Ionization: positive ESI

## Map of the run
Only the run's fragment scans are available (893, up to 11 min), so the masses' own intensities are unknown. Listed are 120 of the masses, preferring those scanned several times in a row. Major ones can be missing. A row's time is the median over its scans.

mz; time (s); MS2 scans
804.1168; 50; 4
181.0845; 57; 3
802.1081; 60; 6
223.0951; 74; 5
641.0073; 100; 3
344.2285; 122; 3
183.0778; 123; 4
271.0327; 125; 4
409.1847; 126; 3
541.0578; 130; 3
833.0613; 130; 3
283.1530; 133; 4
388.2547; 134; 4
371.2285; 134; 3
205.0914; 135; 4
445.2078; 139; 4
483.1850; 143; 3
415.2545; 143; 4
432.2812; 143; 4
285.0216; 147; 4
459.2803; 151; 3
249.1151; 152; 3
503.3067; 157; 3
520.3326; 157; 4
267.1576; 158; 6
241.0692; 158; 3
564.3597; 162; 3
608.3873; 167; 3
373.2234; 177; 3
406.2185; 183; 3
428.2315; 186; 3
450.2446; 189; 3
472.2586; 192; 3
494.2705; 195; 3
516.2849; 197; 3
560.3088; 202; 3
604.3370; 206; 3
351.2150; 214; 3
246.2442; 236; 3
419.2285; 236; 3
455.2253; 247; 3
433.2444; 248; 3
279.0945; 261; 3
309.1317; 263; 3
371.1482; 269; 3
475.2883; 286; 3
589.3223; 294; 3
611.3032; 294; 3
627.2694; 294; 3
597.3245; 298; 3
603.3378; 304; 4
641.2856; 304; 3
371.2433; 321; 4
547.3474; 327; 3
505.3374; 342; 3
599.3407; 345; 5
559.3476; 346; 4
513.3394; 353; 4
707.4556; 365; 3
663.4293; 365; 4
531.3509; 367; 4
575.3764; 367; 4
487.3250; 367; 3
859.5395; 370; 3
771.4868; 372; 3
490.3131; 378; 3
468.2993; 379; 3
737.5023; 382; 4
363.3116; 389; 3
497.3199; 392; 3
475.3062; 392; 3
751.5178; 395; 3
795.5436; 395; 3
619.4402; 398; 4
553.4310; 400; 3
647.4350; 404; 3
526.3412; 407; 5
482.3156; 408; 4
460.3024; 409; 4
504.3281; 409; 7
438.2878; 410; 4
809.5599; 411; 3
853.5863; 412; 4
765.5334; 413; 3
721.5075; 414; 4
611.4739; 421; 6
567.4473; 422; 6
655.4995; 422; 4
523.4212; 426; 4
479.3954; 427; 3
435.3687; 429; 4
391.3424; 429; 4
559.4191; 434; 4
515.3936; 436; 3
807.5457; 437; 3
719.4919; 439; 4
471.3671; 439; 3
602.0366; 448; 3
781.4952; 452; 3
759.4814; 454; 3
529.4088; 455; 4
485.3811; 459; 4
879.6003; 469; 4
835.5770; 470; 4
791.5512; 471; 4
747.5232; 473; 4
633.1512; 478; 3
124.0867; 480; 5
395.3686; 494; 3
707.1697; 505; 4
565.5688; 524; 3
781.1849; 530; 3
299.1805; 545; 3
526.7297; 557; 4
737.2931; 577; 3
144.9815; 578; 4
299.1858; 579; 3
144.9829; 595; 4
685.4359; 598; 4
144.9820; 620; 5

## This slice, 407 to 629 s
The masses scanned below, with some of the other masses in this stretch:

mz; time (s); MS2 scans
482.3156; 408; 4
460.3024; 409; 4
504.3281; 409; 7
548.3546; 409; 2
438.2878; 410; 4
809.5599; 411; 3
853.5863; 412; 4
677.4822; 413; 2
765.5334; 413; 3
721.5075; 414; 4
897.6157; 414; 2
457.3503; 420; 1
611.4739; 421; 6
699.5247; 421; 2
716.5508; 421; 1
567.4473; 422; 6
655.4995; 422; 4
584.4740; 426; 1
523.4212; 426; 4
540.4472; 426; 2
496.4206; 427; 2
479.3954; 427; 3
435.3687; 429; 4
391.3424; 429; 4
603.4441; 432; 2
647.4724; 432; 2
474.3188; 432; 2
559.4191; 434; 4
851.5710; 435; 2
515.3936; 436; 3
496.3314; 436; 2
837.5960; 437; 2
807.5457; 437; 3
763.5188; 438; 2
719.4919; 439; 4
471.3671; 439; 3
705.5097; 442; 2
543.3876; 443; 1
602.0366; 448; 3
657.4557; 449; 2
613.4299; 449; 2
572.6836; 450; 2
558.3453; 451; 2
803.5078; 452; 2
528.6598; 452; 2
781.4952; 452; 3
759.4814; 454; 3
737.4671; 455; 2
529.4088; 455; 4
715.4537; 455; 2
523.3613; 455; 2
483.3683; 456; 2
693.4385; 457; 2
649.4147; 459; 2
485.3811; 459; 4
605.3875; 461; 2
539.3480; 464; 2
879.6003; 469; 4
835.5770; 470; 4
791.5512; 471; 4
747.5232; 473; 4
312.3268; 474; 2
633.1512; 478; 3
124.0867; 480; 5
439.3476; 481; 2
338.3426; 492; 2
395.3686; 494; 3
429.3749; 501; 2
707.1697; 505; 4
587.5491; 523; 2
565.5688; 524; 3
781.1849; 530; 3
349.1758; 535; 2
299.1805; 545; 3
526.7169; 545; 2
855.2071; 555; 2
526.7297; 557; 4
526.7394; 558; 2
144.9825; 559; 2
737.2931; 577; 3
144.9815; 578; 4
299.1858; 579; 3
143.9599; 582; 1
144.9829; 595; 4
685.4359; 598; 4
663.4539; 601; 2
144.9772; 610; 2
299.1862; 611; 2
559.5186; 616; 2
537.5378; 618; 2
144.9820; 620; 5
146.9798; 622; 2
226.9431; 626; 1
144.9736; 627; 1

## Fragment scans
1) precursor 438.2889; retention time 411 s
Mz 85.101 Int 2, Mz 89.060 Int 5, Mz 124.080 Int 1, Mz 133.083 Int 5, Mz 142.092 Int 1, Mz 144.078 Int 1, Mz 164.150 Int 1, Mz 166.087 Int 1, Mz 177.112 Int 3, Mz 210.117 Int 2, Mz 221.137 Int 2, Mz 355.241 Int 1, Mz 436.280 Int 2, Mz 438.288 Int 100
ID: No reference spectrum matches. Formula: undetermined. By mass alone: 89.060 C4H9O2+, 85.101 C6H13+.

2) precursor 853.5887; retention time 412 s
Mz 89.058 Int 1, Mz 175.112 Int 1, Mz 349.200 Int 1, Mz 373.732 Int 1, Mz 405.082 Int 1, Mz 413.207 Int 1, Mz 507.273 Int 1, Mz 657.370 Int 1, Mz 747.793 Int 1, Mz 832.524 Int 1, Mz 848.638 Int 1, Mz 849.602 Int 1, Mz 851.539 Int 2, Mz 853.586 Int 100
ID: Tentative composition C42H86NaO15+. Another ion of the same compound would help confirm this.

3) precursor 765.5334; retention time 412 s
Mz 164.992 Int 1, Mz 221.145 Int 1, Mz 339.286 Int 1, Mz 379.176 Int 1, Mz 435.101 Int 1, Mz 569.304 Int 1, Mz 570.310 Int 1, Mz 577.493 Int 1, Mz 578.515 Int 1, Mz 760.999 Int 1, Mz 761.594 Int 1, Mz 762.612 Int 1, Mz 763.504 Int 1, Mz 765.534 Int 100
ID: Tentative composition C38H78NaO13+. Another ion of the same compound would help confirm this.

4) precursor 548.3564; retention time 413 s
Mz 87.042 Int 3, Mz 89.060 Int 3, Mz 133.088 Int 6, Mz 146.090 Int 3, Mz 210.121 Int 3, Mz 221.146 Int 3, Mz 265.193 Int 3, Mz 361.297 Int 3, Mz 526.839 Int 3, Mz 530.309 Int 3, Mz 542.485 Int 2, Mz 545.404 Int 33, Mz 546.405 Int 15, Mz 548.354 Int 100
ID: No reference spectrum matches. Formula: undetermined.

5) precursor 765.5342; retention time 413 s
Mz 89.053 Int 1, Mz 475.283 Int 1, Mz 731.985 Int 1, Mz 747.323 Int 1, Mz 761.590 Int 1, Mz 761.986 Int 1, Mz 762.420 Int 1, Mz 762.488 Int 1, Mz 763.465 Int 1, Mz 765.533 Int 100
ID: Tentative composition C38H78NaO13+. Another ion of the same compound would help confirm this.

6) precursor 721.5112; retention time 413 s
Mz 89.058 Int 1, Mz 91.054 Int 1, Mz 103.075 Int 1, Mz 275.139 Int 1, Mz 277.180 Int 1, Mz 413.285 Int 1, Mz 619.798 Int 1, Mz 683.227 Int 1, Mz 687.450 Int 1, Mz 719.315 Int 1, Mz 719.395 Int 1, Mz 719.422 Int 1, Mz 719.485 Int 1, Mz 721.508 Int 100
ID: Tentative composition C36H74NaO12+. Another ion of the same compound would help confirm this.

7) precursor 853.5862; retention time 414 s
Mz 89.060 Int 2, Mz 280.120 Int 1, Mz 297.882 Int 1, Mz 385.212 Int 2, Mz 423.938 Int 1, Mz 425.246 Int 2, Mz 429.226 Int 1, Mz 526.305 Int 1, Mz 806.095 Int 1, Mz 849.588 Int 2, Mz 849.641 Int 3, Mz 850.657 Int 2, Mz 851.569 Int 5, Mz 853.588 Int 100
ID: Tentative composition C42H86NaO15+. Another ion of the same compound would help confirm this.

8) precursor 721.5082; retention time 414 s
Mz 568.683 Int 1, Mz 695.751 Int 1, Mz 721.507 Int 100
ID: Tentative composition C36H74NaO12+. Another ion of the same compound would help confirm this.

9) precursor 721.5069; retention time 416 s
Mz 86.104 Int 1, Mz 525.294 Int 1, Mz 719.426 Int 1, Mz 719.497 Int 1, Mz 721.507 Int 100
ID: Tentative composition C36H74NaO12+. Another ion of the same compound would help confirm this.

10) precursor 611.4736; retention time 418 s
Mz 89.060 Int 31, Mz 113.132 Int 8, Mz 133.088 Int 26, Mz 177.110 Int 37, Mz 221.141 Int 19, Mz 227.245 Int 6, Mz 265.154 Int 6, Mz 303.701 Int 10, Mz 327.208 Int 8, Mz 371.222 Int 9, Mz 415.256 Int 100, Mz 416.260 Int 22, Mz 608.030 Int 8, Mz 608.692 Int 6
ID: Tentative composition C32H67O10+. This scan alone may not settle the call.

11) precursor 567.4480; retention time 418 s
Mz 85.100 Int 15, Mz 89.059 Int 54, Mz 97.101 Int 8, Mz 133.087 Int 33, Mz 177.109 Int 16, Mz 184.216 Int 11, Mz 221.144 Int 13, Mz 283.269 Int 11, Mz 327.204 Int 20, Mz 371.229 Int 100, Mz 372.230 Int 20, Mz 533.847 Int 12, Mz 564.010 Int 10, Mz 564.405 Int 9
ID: Likely formula C30H62O9 ([M+H]+, ion C30H63O9+). This scan alone may not settle the call.
Peak formulas, by exact mass: 85.100: C6H13+; 89.059: C4H9O2+; 97.101: C7H13+; 371.229: C16H35O9+
Structure candidates for C30H62O9 [M+H]+, most likely first: CCCCCCCCCCCCCCOCCOCCOCCOCCOCCOCCOCCOCCO, p=0.32; none of these, p=0.68

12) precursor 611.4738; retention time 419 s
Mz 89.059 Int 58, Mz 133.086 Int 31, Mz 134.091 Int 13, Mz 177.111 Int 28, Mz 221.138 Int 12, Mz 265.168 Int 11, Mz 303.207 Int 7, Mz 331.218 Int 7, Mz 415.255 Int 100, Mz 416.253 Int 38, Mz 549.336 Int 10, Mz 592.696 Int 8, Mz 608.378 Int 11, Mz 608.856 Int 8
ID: Tentative composition C32H67O10+.
Peak formulas, by exact mass: 89.059: C4H9O2+; 133.086: C6H13O3+; 177.111: C8H17O4+; 221.138: C10H21O5+; 415.255: C18H39O10+
Structure candidates for C32H66O10 [M+H]+, most likely first: CCCCCCCCCCCCCCOCCOCCOCCOCCOCCOCCOCCOCCOCCO, p=0.39; CC(C)(C)OCCCCCCCCCCCCOCCOCCOCCOCCOCCOCCOCCOCCO, p=0.03; none of these, p=0.58

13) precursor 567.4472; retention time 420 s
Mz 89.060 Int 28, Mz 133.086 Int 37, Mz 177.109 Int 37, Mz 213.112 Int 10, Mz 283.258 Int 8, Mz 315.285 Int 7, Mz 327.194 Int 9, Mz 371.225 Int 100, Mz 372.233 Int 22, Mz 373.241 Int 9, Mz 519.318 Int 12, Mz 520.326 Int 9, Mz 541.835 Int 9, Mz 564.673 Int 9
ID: Likely formula C30H62O9 ([M+H]+, ion C30H63O9+).
Peak formulas, by exact mass: 89.060: C4H9O2+; 133.086: C6H13O3+; 213.112: C11H17O4+; 371.225: C16H35O9+
Structure candidates for C30H62O9 [M+H]+, most likely first: CCCCCCCCCCCCCCOCCOCCOCCOCCOCCOCCOCCOCCO, p=0.39; CC(C)(C)OCCCCCCCCCCCCOCCOCCOCCOCCOCCOCCOCCO, p=0.07; none of these, p=0.54

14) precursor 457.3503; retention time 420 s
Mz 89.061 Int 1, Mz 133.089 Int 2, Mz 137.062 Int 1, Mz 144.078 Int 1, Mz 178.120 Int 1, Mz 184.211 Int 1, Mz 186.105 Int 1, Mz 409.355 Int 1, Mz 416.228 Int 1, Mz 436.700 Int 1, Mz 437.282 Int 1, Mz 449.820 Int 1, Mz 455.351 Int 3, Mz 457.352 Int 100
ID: Tentative composition C24H50NaO6+. Another ion of the same compound would help confirm this.

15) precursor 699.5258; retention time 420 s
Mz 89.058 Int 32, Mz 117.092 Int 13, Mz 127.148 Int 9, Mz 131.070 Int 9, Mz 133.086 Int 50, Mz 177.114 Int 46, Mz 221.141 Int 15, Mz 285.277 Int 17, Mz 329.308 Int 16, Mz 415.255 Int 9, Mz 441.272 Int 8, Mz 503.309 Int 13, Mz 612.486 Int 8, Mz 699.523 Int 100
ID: Tentative composition C36H75O12+. This scan alone may not settle the call.

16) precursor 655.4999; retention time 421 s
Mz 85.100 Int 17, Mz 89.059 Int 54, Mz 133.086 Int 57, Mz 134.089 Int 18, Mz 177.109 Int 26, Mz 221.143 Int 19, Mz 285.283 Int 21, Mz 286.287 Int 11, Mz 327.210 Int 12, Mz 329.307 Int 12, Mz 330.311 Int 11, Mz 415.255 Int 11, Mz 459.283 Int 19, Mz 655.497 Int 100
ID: Tentative composition C34H71O11+. This scan alone may not settle the call.

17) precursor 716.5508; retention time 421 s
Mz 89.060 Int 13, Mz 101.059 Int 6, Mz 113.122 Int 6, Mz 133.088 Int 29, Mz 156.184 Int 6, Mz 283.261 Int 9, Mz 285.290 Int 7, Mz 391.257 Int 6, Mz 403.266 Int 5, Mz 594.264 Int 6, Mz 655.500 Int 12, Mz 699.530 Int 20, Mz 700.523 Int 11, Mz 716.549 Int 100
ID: Tentative composition C36H78NO12+.

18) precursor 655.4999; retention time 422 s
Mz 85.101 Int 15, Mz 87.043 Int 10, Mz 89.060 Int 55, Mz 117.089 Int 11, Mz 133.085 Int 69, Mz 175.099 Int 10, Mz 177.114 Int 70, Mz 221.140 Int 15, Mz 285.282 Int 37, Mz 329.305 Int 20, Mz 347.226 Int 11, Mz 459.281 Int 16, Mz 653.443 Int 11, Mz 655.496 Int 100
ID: Likely formula C34H70O11 ([M+H]+, ion C34H71O11+).
Peak formulas, by exact mass: 85.101: C6H13+; 87.043: C4H7O2+; 89.060: C4H9O2+; 133.085: C6H13O3+; 329.305: C20H41O3+; 459.281: C20H43O11+; 655.496: C34H71O11+ (precursor)
Structure candidates for C34H70O11 [M+H]+, most likely first: CCCCCCCCCCCCCCOCCOCCOCCOCCOCCOCCOCCOCCOCCOCCO, p=0.47; none of these, p=0.53

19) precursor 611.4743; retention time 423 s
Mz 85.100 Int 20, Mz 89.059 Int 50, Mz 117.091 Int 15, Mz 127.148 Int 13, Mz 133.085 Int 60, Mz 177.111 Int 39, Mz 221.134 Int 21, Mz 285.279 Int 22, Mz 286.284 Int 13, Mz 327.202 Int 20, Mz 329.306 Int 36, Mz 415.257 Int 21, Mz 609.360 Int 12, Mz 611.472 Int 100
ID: [M+H]+ of C32H66O10; a weak lead is CCCCCCCCCCCCCCOCCOCCOCCOCCOCCOCCOCCOCCOCCO or something close to it. Likely class: Organooxygen compounds.
Peak formulas, by exact mass: 89.059: C4H9O2+; 117.091: C6H13O2+; 127.148: C9H19+; 133.085: C6H13O3+; 177.111: C8H17O4+; 285.279: C18H37O2+; 327.202: C14H31O8+; 329.306: C20H41O3+; 611.472: C32H67O10+ (precursor)

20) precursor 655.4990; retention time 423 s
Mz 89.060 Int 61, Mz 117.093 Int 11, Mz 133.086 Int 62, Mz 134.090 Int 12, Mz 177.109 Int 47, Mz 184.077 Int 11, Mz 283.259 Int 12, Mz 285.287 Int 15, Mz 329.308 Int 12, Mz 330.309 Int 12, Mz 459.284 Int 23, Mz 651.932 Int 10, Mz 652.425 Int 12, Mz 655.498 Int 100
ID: Likely formula C34H70O11 ([M+H]+, ion C34H71O11+).

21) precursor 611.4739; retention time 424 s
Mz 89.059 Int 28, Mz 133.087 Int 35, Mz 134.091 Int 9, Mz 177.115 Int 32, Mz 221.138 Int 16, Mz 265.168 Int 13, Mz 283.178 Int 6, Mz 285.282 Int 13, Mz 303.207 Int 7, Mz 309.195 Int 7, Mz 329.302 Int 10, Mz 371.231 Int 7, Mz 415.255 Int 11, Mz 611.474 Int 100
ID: Tentative composition C32H67O10+. This scan alone may not settle the call.

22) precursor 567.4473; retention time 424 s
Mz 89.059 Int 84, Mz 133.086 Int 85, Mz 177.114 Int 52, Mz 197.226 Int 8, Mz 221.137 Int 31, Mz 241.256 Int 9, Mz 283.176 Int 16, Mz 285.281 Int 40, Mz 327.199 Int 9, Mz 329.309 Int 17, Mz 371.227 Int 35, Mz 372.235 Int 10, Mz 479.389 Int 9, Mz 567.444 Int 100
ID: Likely formula C30H62O9 ([M+H]+, ion C30H63O9+). Likely class: Organooxygen compounds.
Peak formulas, by exact mass: 89.059: C4H9O2+; 133.086: C6H13O3+; 197.226: C14H29+; 221.137: C10H21O5+; 283.176: C12H27O7+; 327.199: C14H31O8+; 371.227: C16H35O9+; 567.444: C30H63O9+ (precursor)
Structure candidates for C30H62O9 [M+H]+, most likely first: CCCCCCCCCCCCCCOCCOCCOCCOCCOCCOCCOCCOCCO, p=0.49; none of these, p=0.51

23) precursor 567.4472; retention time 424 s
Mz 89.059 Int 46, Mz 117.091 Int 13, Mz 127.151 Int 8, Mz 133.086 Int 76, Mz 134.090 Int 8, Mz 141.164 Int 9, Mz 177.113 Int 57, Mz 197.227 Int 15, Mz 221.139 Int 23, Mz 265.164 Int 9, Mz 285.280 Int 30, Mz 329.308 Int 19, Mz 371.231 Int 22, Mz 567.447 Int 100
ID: Likely formula C30H62O9 ([M+H]+, ion C30H63O9+). Likely class: Organooxygen compounds.
Peak formulas, by exact mass: 89.059: C4H9O2+; 117.091: C6H13O2+; 133.086: C6H13O3+; 141.164: C10H21+; 197.227: C14H29+; 221.139: C10H21O5+; 265.164: C12H25O6+; 567.447: C30H63O9+ (precursor)
Structure candidates for C30H62O9 [M+H]+, most likely first: CCCCCCCCCCCCCCOCCOCCOCCOCCOCCOCCOCCOCCO, p=0.49; none of these, p=0.51

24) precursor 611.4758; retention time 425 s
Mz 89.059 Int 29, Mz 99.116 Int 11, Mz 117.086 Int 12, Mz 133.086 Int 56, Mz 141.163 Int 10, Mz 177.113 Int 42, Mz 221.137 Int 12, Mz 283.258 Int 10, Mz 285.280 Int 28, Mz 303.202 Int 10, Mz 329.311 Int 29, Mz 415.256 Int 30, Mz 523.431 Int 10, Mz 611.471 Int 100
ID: Tentative composition C32H67O10+. This scan alone may not settle the call.

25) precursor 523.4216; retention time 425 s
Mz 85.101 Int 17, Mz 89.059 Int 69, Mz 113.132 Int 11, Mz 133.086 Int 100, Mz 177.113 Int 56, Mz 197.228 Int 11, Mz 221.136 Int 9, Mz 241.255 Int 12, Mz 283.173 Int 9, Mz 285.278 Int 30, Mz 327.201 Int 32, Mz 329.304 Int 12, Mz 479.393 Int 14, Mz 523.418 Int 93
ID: Likely formula C28H58O8 ([M+H]+, ion C28H59O8+). Likely class: Organooxygen compounds.
Peak formulas, by exact mass: 85.101: C6H13+; 113.132: C8H17+; 285.278: C18H37O2+; 327.201: C14H31O8+; 329.304: C20H41O3+; 479.393: C26H55O7+ (C2H4O lost); 523.418: C28H59O8+ (precursor)
Structure candidates for C28H58O8 [M+H]+, most likely first: CCCCCCCCCCCCCCOCCOCCOCCOCCOCCOCCOCCO, p=0.45; none of these, p=0.55

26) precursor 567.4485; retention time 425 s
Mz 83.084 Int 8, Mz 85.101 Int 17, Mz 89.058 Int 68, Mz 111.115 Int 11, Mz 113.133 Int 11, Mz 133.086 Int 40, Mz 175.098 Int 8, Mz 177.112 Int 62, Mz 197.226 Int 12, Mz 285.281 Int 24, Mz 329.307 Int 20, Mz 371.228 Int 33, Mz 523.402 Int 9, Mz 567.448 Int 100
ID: Likely formula C30H62O9 ([M+H]+, ion C30H63O9+). This scan alone may not settle the call.
Peak formulas, by exact mass: 85.101: C6H13+; 113.133: C8H17+; 133.086: C6H13O3+; 177.112: C8H17O4+; 197.226: C14H29+; 371.228: C16H35O9+; 567.448: C30H63O9+ (precursor)
Structure candidates for C30H62O9 [M+H]+, most likely first: CCCCCCCCCCCCCCOCCOCCOCCOCCOCCOCCOCCOCCO, p=0.32; none of these, p=0.68

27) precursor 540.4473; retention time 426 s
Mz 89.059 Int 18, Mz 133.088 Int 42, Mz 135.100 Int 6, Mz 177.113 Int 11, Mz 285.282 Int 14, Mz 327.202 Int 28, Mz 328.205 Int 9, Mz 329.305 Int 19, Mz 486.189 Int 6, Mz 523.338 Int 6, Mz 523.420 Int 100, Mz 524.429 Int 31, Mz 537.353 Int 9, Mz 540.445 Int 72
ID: Appears at about the same time as scan 25, and together they fit one molecule, C28H58O8, as [M+H]+ there and [M+NH4]+ here. The ion is then C28H62NO8+.
Peak formulas, by exact mass: 327.202: C14H31O8+; 523.420: C28H59O8+ (NH3 lost); 540.445: C28H62NO8+ (precursor)

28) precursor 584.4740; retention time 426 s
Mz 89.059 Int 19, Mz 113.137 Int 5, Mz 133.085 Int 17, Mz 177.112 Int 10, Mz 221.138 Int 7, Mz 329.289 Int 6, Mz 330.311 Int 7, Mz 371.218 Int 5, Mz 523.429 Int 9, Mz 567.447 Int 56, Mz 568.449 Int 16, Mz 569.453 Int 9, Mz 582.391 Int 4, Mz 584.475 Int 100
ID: Elutes with scan 11, and the two masses fit one molecule, C30H62O9, as [M+H]+ there and [M+NH4]+ here. [M+NH4]+ of C30H62O9; a weak lead is CCCCCCCCCCCCCCOCCOCCOCCOCCOCCOCCOCCOCCO or something close to it. This scan alone may not settle the call.
Peak formulas, by exact mass: 89.059: C4H9O2+; 177.112: C8H17O4+; 221.138: C10H21O5+; 567.447: C30H63O9+ (NH3 lost); 584.475: C30H66NO9+ (precursor)

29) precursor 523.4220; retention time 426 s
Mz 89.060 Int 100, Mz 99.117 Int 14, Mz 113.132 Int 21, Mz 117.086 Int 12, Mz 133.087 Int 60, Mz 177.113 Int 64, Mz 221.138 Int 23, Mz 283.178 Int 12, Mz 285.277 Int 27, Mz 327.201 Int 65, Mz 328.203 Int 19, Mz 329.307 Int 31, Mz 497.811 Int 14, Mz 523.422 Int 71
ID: Tentative composition C28H59O8+. This scan alone may not settle the call.

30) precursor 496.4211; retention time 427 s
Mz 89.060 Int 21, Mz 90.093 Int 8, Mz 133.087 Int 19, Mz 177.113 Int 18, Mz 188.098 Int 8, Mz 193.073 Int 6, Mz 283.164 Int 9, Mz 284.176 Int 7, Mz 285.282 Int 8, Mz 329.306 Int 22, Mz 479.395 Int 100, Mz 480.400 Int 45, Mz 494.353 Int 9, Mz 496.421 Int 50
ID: Tentative composition C26H58NO7+.
Peak formulas, by exact mass: 479.395: C26H55O7+ (NH3 lost); 496.421: C26H58NO7+ (precursor)
Structure candidates for C26H54O7 [M+NH4]+, most likely first: 3,6,9,12,15,18-Hexaoxadotriacontan-1-ol, CCCCCCCCCCCCCCOCCOCCOCCOCCOCCOCCO, p=0.22; none of these, p=0.78

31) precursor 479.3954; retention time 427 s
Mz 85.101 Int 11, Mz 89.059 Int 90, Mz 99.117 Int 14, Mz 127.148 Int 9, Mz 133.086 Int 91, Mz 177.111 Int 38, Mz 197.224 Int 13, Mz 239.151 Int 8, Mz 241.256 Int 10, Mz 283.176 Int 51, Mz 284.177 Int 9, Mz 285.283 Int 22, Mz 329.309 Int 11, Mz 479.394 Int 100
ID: Likely formula C26H54O7 ([M+H]+, ion C26H55O7+). Likely class: Organooxygen compounds.
Peak formulas, by exact mass: 85.101: C6H13+; 99.117: C7H15+; 127.148: C9H19+; 283.176: C12H27O7+; 479.394: C26H55O7+ (precursor)
Structure candidates for C26H54O7 [M+H]+, most likely first: 3,6,9,12,15,18-Hexaoxadotriacontan-1-ol, CCCCCCCCCCCCCCOCCOCCOCCOCCOCCOCCO, p=0.47; none of these, p=0.53

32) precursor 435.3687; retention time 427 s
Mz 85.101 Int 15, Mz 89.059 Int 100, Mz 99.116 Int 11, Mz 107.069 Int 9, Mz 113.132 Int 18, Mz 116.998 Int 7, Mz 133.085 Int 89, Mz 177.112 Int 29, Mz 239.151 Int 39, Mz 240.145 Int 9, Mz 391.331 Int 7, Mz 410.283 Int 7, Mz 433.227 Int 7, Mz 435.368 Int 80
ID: Likely formula C24H50O6 ([M+H]+, ion C24H51O6+). Likely class: Organooxygen compounds.
Peak formulas, by exact mass: 85.101: C6H13+; 99.116: C7H15+; 107.069: C4H11O3+; 113.132: C8H17+; 435.368: C24H51O6+ (precursor)
Structure candidates for C24H50O6 [M+H]+, most likely first: CCCCCCCCCCCCCCOCCOCCOCCOCCOCCO, p=0.47; none of these, p=0.53

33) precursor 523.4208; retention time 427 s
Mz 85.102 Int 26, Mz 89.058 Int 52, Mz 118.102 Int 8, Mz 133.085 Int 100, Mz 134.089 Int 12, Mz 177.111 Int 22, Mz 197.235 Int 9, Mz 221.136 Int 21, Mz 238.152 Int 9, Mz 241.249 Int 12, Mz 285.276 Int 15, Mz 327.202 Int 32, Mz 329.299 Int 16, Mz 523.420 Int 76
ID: Likely formula C28H58O8 ([M+H]+, ion C28H59O8+).

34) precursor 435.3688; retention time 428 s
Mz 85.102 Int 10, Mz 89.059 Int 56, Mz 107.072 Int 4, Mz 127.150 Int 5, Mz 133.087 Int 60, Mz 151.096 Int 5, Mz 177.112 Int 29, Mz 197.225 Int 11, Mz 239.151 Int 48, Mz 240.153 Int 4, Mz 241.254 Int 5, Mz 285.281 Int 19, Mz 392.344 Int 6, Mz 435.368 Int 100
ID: Likely formula C24H50O6 ([M+H]+, ion C24H51O6+). This scan alone may not settle the call.
Peak formulas, by exact mass: 151.096: C6H15O4+; 435.368: C24H51O6+ (precursor)
Structure candidates for C24H50O6 [M+H]+, most likely first: CCCCCCCCCCCCCCOCCOCCOCCOCCOCCO, p=0.31; CCCCCCCCOCCOCCOCCOCCOCCOCCCCCC, p=0.14; none of these, p=0.55

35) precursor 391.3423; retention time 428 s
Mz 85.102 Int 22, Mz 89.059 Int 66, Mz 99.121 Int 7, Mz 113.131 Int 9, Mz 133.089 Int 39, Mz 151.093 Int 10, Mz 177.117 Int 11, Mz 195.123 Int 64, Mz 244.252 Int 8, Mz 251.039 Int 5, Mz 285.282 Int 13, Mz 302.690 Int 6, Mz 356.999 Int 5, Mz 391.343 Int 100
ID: Likely formula C22H46O5 ([M+H]+, ion C22H47O5+). This scan alone may not settle the call.
Peak formulas, by exact mass: 113.131: C8H17+; 195.123: C8H19O5+; 391.343: C22H47O5+ (precursor)
Structure candidates for C22H46O5 [M+H]+, most likely first: 2-[2-[2-(2-tetradecoxyethoxy)ethoxy]ethoxy]ethanol, CCCCCCCCCCCCCCOCCOCCOCCOCCO, p=0.30; 1-[2-[2-[2-(2-hexoxyethoxy)ethoxy]ethoxy]ethoxy]octane, CCCCCCCCOCCOCCOCCOCCOCCCCCC, p=0.06; 2-[2-[2-(2-tetradecan-6-yloxyethoxy)ethoxy]ethoxy]ethanol, CCCCCCCCC(CCCCC)OCCOCCOCCOCCO, p=0.05; 1-[2-[2-[2-(2-heptoxyethoxy)ethoxy]ethoxy]ethoxy]heptane, CCCCCCCOCCOCCOCCOCCOCCCCCCC, p=0.04; 3-[2-[2-(2-tridecoxyethoxy)ethoxy]ethoxy]propan-1-ol, CCCCCCCCCCCCCOCCOCCOCCOCCCO, p=0.04; none of these, p=0.51

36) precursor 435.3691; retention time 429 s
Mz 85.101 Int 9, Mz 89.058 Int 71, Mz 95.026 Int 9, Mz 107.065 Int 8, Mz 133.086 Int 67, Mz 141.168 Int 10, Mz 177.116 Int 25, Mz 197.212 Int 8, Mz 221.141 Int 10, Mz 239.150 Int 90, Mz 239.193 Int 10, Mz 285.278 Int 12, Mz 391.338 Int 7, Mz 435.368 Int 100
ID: The ion is C24H51O6+. This scan alone may not settle the call.

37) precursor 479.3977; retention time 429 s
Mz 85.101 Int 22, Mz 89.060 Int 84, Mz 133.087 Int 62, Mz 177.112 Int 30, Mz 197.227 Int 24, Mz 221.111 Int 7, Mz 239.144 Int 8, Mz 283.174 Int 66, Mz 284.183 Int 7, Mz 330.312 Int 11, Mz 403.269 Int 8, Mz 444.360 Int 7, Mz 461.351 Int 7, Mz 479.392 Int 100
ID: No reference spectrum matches. Formula: undetermined. By mass alone: 89.060 C4H9O2+, 85.101 C6H13+.

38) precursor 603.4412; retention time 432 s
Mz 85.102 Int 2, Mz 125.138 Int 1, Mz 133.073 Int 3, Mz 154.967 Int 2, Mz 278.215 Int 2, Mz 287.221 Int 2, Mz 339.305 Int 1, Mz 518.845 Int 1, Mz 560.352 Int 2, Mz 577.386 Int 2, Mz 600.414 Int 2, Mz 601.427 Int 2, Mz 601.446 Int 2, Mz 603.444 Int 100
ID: Tentative composition C31H64NaO9+. Another ion of the same compound would help confirm this.

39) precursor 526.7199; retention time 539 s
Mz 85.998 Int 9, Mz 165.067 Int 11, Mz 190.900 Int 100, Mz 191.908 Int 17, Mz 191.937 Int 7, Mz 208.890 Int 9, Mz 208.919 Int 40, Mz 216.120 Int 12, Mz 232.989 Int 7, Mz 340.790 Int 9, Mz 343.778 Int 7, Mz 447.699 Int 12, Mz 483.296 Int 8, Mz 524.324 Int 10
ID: Likely inorganic or metal-containing ion.

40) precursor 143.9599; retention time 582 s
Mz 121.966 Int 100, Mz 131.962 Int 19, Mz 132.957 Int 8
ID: Likely inorganic or metal-containing ion. This scan alone may not settle the call.

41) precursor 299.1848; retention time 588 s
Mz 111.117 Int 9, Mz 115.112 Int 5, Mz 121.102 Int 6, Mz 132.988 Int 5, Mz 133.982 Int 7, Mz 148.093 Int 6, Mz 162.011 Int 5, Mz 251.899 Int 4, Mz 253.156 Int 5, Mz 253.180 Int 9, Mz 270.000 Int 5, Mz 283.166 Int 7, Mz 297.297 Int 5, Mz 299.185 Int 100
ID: Tentative composition C16H27O5+. This scan alone may not settle the call.

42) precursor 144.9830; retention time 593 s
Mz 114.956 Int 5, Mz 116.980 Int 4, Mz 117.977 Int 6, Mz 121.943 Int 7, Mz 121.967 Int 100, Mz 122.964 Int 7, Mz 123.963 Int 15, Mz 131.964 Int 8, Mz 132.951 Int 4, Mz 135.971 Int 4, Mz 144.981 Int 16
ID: Likely inorganic or metal-containing ion.

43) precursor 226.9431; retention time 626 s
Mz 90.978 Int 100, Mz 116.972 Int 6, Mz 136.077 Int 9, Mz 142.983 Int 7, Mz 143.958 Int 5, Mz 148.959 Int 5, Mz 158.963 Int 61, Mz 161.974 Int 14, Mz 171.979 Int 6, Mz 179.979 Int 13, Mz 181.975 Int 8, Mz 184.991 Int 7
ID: Likely inorganic or metal-containing ion.

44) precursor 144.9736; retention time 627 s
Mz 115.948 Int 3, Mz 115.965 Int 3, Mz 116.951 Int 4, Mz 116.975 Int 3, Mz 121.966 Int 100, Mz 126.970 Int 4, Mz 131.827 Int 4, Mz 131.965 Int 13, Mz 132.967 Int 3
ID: Likely inorganic or metal-containing ion.

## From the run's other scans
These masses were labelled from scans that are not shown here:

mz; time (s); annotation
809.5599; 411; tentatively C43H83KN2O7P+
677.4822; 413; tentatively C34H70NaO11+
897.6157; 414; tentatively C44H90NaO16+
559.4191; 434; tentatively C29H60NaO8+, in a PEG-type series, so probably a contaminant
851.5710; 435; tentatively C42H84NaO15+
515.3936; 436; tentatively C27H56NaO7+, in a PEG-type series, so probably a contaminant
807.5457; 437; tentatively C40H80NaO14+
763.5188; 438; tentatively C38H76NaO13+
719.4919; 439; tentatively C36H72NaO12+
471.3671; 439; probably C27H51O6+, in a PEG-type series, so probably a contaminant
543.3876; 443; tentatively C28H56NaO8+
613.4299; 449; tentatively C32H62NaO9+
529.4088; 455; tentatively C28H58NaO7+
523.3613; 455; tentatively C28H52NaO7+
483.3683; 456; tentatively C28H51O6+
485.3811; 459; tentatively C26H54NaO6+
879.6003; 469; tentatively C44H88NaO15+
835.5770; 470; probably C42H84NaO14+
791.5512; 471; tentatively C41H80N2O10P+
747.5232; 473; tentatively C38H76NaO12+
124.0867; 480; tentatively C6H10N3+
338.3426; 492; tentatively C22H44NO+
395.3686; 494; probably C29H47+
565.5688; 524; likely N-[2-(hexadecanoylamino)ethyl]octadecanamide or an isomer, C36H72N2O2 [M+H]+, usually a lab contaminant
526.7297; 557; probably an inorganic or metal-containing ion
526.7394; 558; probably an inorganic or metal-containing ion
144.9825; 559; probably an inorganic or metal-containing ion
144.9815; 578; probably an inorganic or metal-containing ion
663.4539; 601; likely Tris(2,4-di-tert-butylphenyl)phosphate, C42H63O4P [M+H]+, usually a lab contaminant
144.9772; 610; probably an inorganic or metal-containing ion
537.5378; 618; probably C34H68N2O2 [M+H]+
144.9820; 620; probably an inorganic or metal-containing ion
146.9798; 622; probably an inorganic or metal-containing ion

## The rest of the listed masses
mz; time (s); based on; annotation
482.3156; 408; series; probably a PEG-type polymer or detergent, one of a series 44.026 Da apart in neutral mass
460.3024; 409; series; probably a PEG-type polymer or detergent, one of a series 44.026 Da apart in neutral mass
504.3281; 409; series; probably a PEG-type polymer or detergent, one of a series 44.026 Da apart in neutral mass
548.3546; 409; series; probably a PEG-type polymer or detergent, one of a series 44.026 Da apart in neutral mass
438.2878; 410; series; probably a PEG-type polymer or detergent, one of a series 44.026 Da apart in neutral mass
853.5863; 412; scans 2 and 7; tentatively C42H86NaO15+
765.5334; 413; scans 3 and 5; tentatively C38H78NaO13+
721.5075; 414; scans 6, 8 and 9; tentatively C36H74NaO12+
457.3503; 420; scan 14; tentatively C24H50NaO6+
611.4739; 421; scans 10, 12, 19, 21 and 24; tentatively CCCCCCCCCCCCCCOCCOCCOCCOCCOCCOCCOCCOCCOCCO or an isomer, C32H66O10 [M+H]+, usually a lab contaminant
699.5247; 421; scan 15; tentatively C36H75O12+, in a PEG-type series, so probably a contaminant
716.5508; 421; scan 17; tentatively C36H78NO12+
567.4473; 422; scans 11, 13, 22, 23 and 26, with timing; probably [M+H]+ of the molecule that gives 584.4740 (tentatively CCCCCCCCCCCCCCOCCOCCOCCOCCOCCOCCOCCOCCO or an isomer), usually a lab contaminant
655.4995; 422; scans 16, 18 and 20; probably C34H70O11 [M+H]+, in a PEG-type series, so probably a contaminant
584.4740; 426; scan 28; tentatively CCCCCCCCCCCCCCOCCOCCOCCOCCOCCOCCOCCOCCO or an isomer, C30H62O9 [M+NH4]+, usually a lab contaminant
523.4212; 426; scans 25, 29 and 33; probably C28H58O8 [M+H]+, in a PEG-type series, so probably a contaminant
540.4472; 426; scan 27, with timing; probably [M+NH4]+ of the molecule that gives 523.4212 (C28H58O8), in a PEG-type series, so probably a contaminant
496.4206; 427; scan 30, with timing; probably [M+NH4]+ of the molecule that gives 479.3954 (C26H54O7), in a PEG-type series, so probably a contaminant
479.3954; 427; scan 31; probably C26H54O7 [M+H]+, in a PEG-type series, so probably a contaminant
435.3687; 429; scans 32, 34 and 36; probably C24H50O6 [M+H]+, in a PEG-type series, so probably a contaminant
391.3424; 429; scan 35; probably C22H46O5 [M+H]+, in a PEG-type series, so probably a contaminant
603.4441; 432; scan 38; tentatively C31H64NaO9+, in a PEG-type series, so probably a contaminant
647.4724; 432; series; probably a PEG-type polymer or detergent, one of a series 44.026 Da apart in neutral mass
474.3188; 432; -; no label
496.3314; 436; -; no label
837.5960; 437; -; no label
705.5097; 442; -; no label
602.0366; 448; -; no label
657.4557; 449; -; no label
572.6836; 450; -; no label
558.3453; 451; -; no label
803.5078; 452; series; probably a PEG-type polymer or detergent, one of a series 44.026 Da apart in neutral mass
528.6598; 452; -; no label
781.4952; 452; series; probably a PEG-type polymer or detergent, one of a series 44.026 Da apart in neutral mass
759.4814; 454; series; probably a PEG-type polymer or detergent, one of a series 44.026 Da apart in neutral mass
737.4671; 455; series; probably a PEG-type polymer or detergent, one of a series 44.026 Da apart in neutral mass
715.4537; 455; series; probably a PEG-type polymer or detergent, one of a series 44.026 Da apart in neutral mass
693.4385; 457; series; probably a PEG-type polymer or detergent, one of a series 44.026 Da apart in neutral mass
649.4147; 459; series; probably a PEG-type polymer or detergent, one of a series 44.026 Da apart in neutral mass
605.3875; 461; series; probably a PEG-type polymer or detergent, one of a series 44.026 Da apart in neutral mass
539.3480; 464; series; probably a PEG-type polymer or detergent, one of a series 44.026 Da apart in neutral mass
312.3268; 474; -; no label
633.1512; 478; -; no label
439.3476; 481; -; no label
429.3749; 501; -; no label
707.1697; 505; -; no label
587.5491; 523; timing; probably [M+Na]+ of the molecule that gives 565.5688 (likely N-[2-(hexadecanoylamino)ethyl]octadecanamide or an isomer), usually a lab contaminant
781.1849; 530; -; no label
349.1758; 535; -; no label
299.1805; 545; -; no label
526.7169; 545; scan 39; probably an inorganic or metal-containing ion
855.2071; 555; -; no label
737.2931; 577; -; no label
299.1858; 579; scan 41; tentatively C16H27O5+
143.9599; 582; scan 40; probably an inorganic or metal-containing ion
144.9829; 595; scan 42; probably an inorganic or metal-containing ion
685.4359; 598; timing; probably [M+Na]+ of the molecule that gives 663.4539 (likely Tris(2,4-di-tert-butylphenyl)phosphate), usually a lab contaminant
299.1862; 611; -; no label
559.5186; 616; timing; probably [M+Na]+ of the molecule that gives 537.5378 (C34H68N2O2)
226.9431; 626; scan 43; probably an inorganic or metal-containing ion
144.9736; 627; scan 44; probably an inorganic or metal-containing ion

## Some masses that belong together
- At 426 s, 2 masses probably come from one molecule, tentatively CCCCCCCCCCCCCCOCCOCCOCCOCCOCCOCCOCCOCCO or an isomer (C30H62O9), usually a lab contaminant: 584.4740 [M+NH4]+ and 567.4473 [M+H]+.
- At 426 s, 2 masses probably come from one molecule, C28H58O8, in a PEG-type series, so probably a contaminant: 523.4212 [M+H]+ and 540.4472 [M+NH4]+.
- At 427 s, 2 masses probably come from one molecule, C26H54O7, in a PEG-type series, so probably a contaminant: 479.3954 [M+H]+ and 496.4206 [M+NH4]+.
- At 524 s, 2 masses probably come from one molecule, likely N-[2-(hexadecanoylamino)ethyl]octadecanamide or an isomer (C36H72N2O2), usually a lab contaminant: 565.5688 [M+H]+ and 587.5491 [M+Na]+.
- At 601 s, 2 masses probably come from one molecule, likely Tris(2,4-di-tert-butylphenyl)phosphate (C42H63O4P), usually a lab contaminant: 663.4539 [M+H]+ and 685.4359 [M+Na]+.
- At 618 s, 2 masses probably come from one molecule, C34H68N2O2: 537.5378 [M+H]+ and 559.5186 [M+Na]+.